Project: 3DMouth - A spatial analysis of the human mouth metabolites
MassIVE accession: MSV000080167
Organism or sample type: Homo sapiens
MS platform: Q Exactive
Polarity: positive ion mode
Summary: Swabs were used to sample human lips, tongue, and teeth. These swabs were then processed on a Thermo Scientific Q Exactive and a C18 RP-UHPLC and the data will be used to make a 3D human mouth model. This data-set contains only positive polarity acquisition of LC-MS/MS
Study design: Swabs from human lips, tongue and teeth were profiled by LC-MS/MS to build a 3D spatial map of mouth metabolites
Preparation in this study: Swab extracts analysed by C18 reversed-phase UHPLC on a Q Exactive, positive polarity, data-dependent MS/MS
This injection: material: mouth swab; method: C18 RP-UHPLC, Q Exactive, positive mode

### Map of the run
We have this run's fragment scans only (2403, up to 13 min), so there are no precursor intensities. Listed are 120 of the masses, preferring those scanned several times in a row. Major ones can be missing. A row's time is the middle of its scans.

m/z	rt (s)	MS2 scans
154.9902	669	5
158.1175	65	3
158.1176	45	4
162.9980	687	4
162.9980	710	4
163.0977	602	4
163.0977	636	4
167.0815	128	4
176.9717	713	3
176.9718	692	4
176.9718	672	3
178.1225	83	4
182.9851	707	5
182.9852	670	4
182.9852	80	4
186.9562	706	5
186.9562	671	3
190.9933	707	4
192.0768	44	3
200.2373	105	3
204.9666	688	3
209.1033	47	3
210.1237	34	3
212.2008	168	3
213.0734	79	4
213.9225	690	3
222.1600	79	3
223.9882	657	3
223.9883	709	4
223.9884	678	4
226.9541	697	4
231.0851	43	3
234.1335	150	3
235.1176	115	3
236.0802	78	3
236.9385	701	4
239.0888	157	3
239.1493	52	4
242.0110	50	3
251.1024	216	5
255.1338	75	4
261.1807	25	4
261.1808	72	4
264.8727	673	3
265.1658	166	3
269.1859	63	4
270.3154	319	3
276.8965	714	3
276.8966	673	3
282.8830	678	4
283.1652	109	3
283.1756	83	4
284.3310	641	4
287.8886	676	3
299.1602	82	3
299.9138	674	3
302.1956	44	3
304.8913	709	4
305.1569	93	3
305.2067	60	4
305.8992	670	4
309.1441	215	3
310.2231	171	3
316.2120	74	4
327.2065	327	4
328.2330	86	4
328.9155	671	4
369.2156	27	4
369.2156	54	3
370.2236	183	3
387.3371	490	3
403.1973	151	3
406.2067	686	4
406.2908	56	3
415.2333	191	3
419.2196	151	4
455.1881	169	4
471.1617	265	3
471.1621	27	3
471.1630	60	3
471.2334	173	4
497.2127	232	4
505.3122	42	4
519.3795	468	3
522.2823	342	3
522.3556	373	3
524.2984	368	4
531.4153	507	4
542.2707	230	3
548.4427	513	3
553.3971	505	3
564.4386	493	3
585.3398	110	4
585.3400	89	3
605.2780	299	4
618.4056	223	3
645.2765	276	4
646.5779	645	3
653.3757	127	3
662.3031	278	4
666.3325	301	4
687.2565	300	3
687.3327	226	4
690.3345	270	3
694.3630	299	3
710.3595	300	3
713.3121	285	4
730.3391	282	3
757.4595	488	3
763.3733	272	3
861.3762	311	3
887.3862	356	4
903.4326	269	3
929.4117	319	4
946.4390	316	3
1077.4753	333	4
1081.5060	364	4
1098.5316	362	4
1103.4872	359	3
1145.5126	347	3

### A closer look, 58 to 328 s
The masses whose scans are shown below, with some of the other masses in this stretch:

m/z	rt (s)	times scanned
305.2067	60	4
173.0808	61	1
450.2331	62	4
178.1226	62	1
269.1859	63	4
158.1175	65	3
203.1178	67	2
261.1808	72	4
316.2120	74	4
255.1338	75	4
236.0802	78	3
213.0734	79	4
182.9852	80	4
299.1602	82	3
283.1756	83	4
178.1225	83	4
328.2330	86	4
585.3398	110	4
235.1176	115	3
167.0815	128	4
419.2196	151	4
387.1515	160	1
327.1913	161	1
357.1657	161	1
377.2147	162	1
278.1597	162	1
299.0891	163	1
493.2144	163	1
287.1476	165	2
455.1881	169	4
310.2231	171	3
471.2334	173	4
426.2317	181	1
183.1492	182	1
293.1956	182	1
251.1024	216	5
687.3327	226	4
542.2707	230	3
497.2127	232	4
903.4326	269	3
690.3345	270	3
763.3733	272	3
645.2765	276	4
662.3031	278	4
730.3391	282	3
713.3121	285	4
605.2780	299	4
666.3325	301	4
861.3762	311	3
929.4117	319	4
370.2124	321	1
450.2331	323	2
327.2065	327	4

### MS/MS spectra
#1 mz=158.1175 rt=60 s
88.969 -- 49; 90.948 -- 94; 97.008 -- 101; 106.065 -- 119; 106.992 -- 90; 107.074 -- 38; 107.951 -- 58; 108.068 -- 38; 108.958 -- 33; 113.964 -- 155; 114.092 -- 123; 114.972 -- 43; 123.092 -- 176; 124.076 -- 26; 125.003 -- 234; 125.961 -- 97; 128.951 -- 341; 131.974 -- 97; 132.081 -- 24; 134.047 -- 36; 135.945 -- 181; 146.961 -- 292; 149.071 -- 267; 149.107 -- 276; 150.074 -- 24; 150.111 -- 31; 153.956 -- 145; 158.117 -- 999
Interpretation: Tentative composition C8H16NO2+. This ion alone may not settle the call. Much of the strong signal is not assigned to this ion.

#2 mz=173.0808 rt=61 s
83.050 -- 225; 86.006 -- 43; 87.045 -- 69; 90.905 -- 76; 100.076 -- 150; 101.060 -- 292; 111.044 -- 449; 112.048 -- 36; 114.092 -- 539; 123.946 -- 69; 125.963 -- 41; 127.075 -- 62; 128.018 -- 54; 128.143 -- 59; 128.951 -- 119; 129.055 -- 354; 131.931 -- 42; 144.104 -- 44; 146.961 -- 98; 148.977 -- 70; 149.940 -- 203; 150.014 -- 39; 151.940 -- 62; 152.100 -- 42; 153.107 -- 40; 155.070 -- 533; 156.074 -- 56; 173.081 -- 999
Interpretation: Tentative composition C8H13O4+.
Fragment ions: 129.055: C6H9O3+ loss of C2H4O | 127.075: C7H11O2+ loss of CH2O2 | 111.044: C6H7O2+ loss of C2H6O2 | 101.060: C5H9O2+ loss of C3H4O2 | 87.045: C4H7O2+ loss of C4H6O2 | 83.050: C5H7O+ loss of C3H6O3

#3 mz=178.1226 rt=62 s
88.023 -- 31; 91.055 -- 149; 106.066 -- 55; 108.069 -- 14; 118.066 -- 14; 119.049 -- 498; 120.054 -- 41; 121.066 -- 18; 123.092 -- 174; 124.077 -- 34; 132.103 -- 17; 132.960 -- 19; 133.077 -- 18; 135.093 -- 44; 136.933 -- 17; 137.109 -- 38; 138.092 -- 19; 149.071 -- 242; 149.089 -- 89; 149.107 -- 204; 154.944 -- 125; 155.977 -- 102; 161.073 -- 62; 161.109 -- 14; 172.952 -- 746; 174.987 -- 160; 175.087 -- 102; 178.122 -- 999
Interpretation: Ion formula C11H16NO+; adduct and structure open. Much of the strong signal is not assigned to this ion.

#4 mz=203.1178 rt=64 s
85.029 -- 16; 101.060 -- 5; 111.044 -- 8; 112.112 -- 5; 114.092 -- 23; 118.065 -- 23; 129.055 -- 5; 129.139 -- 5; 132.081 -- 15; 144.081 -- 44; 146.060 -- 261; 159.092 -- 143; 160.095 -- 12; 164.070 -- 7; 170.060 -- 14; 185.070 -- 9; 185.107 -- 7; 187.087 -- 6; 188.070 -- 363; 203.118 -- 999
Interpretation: Ion formula C12H15N2O+; adduct and structure open. A better scan would help confirm this.
Fragment ions: 203.118: C12H15N2O+ precursor | 159.092: C10H11N2+ loss of C2H4O | 146.060: C9H8NO+ loss of C3H7N | 144.081: C10H10N+ loss of C2H5NO | 132.081: C9H10N+ loss of C3H5NO | 118.065: C8H8N+ loss of C4H7NO | 114.092: C6H12NO+ loss of C6H3N

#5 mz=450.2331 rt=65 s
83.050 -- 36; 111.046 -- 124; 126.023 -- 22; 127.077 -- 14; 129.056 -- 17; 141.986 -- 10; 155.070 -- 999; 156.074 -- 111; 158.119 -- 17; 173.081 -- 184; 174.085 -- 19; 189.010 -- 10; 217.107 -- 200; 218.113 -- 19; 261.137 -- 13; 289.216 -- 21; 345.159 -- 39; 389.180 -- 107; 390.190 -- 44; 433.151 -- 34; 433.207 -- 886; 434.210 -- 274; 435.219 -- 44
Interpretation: Likely 1,4,7,14,17,20-hexaoxacyclohexacosane-8,13,21,26-tetrone, O=C1CCCCC(=O)OCCOCCOC(=O)CCCCC(=O)OCCOCCO1 (C20H32O10, [M+NH4]+). Class: Carboxylic acids and derivatives.
Fragment ions: 433.207: C20H33O10+ loss of NH3 | 389.180: C18H29O9+ loss of C2H7NO | 217.107: C10H17O5+ | 111.046: C6H7O2+
Ranked candidates for C20H32O10 [M+NH4]+: 1,4,7,14,17,20-hexaoxacyclohexacosane-8,13,21,26-tetrone, O=C1CCCCC(=O)OCCOCCOC(=O)CCCCC(=O)OCCOCCO1 0.74 | something else 0.26

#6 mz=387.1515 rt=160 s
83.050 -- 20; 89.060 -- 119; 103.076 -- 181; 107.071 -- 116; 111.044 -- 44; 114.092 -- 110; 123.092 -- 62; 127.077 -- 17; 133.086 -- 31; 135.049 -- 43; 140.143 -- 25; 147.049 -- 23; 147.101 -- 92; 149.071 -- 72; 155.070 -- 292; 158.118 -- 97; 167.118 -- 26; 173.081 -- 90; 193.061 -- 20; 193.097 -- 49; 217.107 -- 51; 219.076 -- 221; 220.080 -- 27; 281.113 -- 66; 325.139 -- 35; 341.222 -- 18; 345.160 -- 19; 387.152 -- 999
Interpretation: Tentative composition C18H24N2NaO6+. This ion alone may not settle the call.
Fragment ions: 387.152: C18H24N2NaO6+ precursor | 193.097: C10H13N2O2+ | 193.061: C9H9N2O3+ | 167.118: C9H15N2O+ | 158.118: C8H16NO2+ | 149.071: C8H9N2O+ | 147.101: C7H15O3+ | 140.143: C9H18N+ | 133.086: C6H13O3+ | 127.077: C7H11O2+ | 123.092: C7H11N2+ | 114.092: C6H12NO+ | 111.044: C6H7O2+ | 107.071: C4H11O3+ | 103.076: C5H11O2+ | 89.060: C4H9O2+ | 83.050: C5H7O+

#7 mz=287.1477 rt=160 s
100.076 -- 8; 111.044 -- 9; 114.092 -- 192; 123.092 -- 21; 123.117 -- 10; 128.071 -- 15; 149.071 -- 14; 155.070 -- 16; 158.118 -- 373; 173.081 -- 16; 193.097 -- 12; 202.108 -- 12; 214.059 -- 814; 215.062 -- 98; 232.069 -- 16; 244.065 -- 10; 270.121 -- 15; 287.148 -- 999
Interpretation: Tentative composition C13H20N4NaO2+. This ion alone may not settle the call.
Fragment ions: 287.148: C13H20N4NaO2+ precursor | 214.059: C9H9N3NaO2+ loss of C4H11N | 158.118: C8H16NO2+ | 114.092: C6H12NO+

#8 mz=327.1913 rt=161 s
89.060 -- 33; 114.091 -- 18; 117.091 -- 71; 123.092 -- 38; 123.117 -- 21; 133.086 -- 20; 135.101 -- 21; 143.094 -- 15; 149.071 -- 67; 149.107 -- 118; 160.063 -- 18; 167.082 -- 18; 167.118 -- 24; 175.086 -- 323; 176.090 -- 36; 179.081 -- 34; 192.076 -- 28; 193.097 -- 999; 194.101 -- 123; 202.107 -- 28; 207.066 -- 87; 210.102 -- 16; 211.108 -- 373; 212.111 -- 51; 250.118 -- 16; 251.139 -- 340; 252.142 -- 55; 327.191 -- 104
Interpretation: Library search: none. Tentative formulas, best first: C16H27N2O5+ 0.28.

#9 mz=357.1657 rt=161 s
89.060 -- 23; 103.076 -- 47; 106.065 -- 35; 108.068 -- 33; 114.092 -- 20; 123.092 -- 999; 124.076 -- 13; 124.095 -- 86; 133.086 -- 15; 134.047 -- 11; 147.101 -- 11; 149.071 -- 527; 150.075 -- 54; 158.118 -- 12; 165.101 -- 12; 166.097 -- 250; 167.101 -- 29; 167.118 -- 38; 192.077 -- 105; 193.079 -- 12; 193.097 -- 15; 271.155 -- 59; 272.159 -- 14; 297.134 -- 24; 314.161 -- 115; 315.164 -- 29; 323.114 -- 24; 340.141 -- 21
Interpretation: Tentative composition C17H21N6O3+.
Fragment ions: 314.161: C16H20N5O2+ loss of HNCO | 271.155: C15H19N4O+ loss of C2H2N2O2 | 192.077: C9H10N3O2+ | 166.097: C8H12N3O+ | 149.071: C8H9N2O+ | 123.092: C7H11N2+ | 103.076: C5H11O2+

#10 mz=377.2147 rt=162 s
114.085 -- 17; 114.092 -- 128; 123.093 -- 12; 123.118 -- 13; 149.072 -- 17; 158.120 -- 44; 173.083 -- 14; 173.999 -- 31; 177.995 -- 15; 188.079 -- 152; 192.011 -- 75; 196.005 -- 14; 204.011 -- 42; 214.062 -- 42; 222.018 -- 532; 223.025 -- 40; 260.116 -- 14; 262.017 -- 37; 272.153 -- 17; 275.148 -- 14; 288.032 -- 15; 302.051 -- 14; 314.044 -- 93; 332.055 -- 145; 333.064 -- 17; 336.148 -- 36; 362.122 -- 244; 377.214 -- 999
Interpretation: Ion formula C16H34NaO8+; adduct and structure open. This ion alone may not settle the call.

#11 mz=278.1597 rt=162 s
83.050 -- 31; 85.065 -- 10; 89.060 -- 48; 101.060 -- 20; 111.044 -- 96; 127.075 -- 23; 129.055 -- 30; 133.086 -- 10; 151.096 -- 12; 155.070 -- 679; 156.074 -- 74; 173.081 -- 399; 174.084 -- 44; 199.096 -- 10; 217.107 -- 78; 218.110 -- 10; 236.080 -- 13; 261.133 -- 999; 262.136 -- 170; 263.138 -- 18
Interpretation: Tentatively 1,4,7,10-tetraoxacyclohexadecane-11,16-dione, O=C1CCCCC(=O)OCCOCCOCCO1 (C12H20O6, [M+NH4]+).
Fragment ions: 261.133: C12H21O6+ loss of NH3 | 217.107: C10H17O5+ loss of C2H7NO | 111.044: C6H7O2+ | 89.060: C4H9O2+
Ranked candidates for C12H20O6 [M+NH4]+: 1,4,7,10-tetraoxacyclohexadecane-11,16-dione, O=C1CCCCC(=O)OCCOCCOCCO1 0.61 | something else 0.39

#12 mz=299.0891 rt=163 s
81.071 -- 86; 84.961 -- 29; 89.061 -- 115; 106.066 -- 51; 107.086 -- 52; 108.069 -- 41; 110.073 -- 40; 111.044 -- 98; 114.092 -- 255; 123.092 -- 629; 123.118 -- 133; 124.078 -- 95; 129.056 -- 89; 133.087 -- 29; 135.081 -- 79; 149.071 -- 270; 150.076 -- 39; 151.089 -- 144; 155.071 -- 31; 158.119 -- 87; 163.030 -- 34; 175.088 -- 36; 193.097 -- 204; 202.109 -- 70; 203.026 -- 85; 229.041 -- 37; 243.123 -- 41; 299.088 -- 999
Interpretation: Comes out with scan 11, and the two masses fit one molecule, C12H20O6, as [M+NH4]+ there and [M+K]+ here. That would make the ion C12H20KO6+.

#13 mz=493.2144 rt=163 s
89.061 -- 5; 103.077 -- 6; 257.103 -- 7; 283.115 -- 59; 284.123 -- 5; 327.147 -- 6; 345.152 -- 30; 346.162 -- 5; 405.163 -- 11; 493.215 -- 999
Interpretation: Ion C22H34N2NaO9+, likely [M+Na]+ of C22H34N2O9; structure open. This ion alone may not settle the call.
Fragment ions: 493.215: C22H34N2NaO9+ precursor | 405.163: C18H26N2NaO7+ loss of C4H8O2 | 346.162: C17H25NNaO5+ | 345.152: C14H26NaO8+ | 257.103: C12H17O6+ | 103.077: C5H11O2+ | 89.061: C4H9O2+

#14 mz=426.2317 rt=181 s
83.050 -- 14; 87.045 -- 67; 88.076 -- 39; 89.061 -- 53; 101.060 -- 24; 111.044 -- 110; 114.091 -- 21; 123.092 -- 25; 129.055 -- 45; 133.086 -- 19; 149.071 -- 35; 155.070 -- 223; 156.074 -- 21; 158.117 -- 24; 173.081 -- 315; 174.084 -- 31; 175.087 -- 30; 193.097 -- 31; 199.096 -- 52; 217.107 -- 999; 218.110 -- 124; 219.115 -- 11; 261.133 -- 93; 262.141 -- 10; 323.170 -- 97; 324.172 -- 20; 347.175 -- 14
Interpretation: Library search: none. No formula scored well. By mass alone: 89.061 C4H9O2+, 87.045 C4H7O2+.

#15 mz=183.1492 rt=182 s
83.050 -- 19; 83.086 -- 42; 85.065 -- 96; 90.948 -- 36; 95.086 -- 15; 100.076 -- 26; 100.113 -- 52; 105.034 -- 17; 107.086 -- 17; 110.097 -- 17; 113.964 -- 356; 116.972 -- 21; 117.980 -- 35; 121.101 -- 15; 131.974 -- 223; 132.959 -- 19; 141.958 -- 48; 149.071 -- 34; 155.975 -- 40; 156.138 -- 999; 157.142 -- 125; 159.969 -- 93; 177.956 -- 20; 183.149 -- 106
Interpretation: Ion C10H19N2O+, likely [M+H]+ of C10H18N2O; structure open. A better scan would help confirm this.
Fragment ions: 183.149: C10H19N2O+ precursor | 156.138: C9H18NO+ loss of HCN | 100.113: C6H14N+ loss of C4H5NO | 85.065: C5H9O+ loss of C5H10N2 | 83.086: C6H11+

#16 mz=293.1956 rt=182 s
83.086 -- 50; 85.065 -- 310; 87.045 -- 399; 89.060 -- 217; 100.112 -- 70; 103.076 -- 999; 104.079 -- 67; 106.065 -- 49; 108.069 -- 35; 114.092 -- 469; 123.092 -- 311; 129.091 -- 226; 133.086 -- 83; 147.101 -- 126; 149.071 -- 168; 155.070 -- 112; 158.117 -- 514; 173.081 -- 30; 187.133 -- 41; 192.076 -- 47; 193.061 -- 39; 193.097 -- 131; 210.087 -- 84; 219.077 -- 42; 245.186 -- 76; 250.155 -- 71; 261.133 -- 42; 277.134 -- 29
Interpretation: Ion C14H29O6+, likely [M+H]+ of C14H28O6; structure open.
Fragment ions: 187.133: C10H19O3+ | 147.101: C7H15O3+ | 133.086: C6H13O3+ | 129.091: C7H13O2+ | 103.076: C5H11O2+ | 89.060: C4H9O2+ | 87.045: C4H7O2+ | 85.065: C5H9O+ | 83.086: C6H11+

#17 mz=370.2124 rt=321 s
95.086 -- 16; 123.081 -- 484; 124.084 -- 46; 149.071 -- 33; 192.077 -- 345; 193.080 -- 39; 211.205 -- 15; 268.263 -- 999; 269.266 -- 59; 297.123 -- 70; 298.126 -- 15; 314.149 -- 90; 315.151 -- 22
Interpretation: Ion C21H28N3O3+, likely [M+H]+ of C21H27N3O3; structure open. Much of the strong signal is not assigned to this ion.

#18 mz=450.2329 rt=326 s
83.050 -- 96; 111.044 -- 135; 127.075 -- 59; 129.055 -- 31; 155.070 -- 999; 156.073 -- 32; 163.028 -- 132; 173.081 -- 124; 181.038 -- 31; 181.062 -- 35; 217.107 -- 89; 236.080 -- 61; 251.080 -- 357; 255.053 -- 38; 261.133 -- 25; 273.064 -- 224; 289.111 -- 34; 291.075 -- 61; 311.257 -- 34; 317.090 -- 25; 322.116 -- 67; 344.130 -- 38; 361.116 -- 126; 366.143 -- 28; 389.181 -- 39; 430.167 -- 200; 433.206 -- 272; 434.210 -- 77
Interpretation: [M+NH4]+ of C20H32O10; a weak lead is 1,4,7,14,17,20-hexaoxacyclohexacosane-8,13,21,26-tetrone, O=C1CCCCC(=O)OCCOCCOC(=O)CCCCC(=O)OCCOCCO1 or something close to it. Class: Carboxylic acids and derivatives.
Fragment ions: 433.206: C20H33O10+ loss of NH3 | 322.116: C12H20NO9+ | 217.107: C10H17O5+ | 127.075: C7H11O2+ | 111.044: C6H7O2+ | 83.050: C5H7O+
Ranked candidates for C20H32O10 [M+NH4]+: 1,4,7,14,17,20-hexaoxacyclohexacosane-8,13,21,26-tetrone, O=C1CCCCC(=O)OCCOCCOC(=O)CCCCC(=O)OCCOCCO1 0.37 | something else 0.63

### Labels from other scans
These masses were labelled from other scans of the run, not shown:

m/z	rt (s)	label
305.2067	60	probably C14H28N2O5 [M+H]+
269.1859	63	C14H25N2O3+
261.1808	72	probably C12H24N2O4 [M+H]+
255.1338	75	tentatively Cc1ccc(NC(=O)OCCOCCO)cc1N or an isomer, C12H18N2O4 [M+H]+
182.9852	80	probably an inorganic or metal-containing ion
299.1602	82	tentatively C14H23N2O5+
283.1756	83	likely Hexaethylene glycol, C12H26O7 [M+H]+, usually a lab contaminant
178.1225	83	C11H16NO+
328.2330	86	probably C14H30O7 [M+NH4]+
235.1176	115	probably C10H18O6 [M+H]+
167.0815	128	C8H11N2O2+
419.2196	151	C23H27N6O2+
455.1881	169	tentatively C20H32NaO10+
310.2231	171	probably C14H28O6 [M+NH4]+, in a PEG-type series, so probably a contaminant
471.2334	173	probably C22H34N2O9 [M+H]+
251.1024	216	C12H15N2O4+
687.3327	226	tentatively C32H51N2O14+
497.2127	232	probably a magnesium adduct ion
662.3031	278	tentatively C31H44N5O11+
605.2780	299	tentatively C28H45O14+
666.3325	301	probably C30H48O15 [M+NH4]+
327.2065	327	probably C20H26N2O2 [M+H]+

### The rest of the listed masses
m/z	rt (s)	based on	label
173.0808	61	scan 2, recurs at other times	tentatively C8H13O4+ (perhaps background, or a peak's tail)
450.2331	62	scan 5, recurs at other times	likely 1,4,7,14,17,20-hexaoxacyclohexacosane-8,13,21,26-tetrone, C20H32O10 [M+NH4]+, usually a lab contaminant (perhaps background, or a peak's tail)
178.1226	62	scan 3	probably C11H16NO+ (the spectrum may be mixed)
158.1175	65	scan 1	tentatively C8H16NO2+ (the spectrum may be mixed)
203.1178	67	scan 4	probably C12H15N2O+
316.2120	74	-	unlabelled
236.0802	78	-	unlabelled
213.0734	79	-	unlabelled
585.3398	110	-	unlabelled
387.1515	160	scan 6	tentatively C18H24N2NaO6+
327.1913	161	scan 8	unlabelled
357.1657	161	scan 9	tentatively C17H21N6O3+
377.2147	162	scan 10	probably C16H34NaO8+
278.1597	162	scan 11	tentatively 1,4,7,10-tetraoxacyclohexadecane-11,16-dione, C12H20O6 [M+NH4]+, usually a lab contaminant
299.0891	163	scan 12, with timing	probably [M+K]+ of the molecule that gives 278.1597 (tentatively 1,4,7,10-tetraoxacyclohexadecane-11,16-dione), usually a lab contaminant
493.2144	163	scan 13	probably C22H34N2O9 [M+Na]+
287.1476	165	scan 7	tentatively C13H20N4NaO2+
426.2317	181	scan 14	unlabelled
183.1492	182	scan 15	probably C10H18N2O [M+H]+
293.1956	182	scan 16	probably C14H28O6 [M+H]+, in a PEG-type series, so probably a contaminant
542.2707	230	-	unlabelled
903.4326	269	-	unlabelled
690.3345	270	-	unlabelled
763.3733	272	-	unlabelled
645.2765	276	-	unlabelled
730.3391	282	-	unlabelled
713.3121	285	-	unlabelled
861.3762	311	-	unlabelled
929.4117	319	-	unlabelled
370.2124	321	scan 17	probably C21H27N3O3 [M+H]+ (the spectrum may be mixed)
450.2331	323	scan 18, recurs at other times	tentatively 1,4,7,14,17,20-hexaoxacyclohexacosane-8,13,21,26-tetrone or an isomer, C20H32O10 [M+NH4]+, usually a lab contaminant (perhaps background, or a peak's tail)

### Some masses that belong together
- At 162 s, 2 masses probably come from one molecule, tentatively 1,4,7,10-tetraoxacyclohexadecane-11,16-dione (C12H20O6), usually a lab contaminant: 278.1597 [M+NH4]+ and 299.0891 [M+K]+.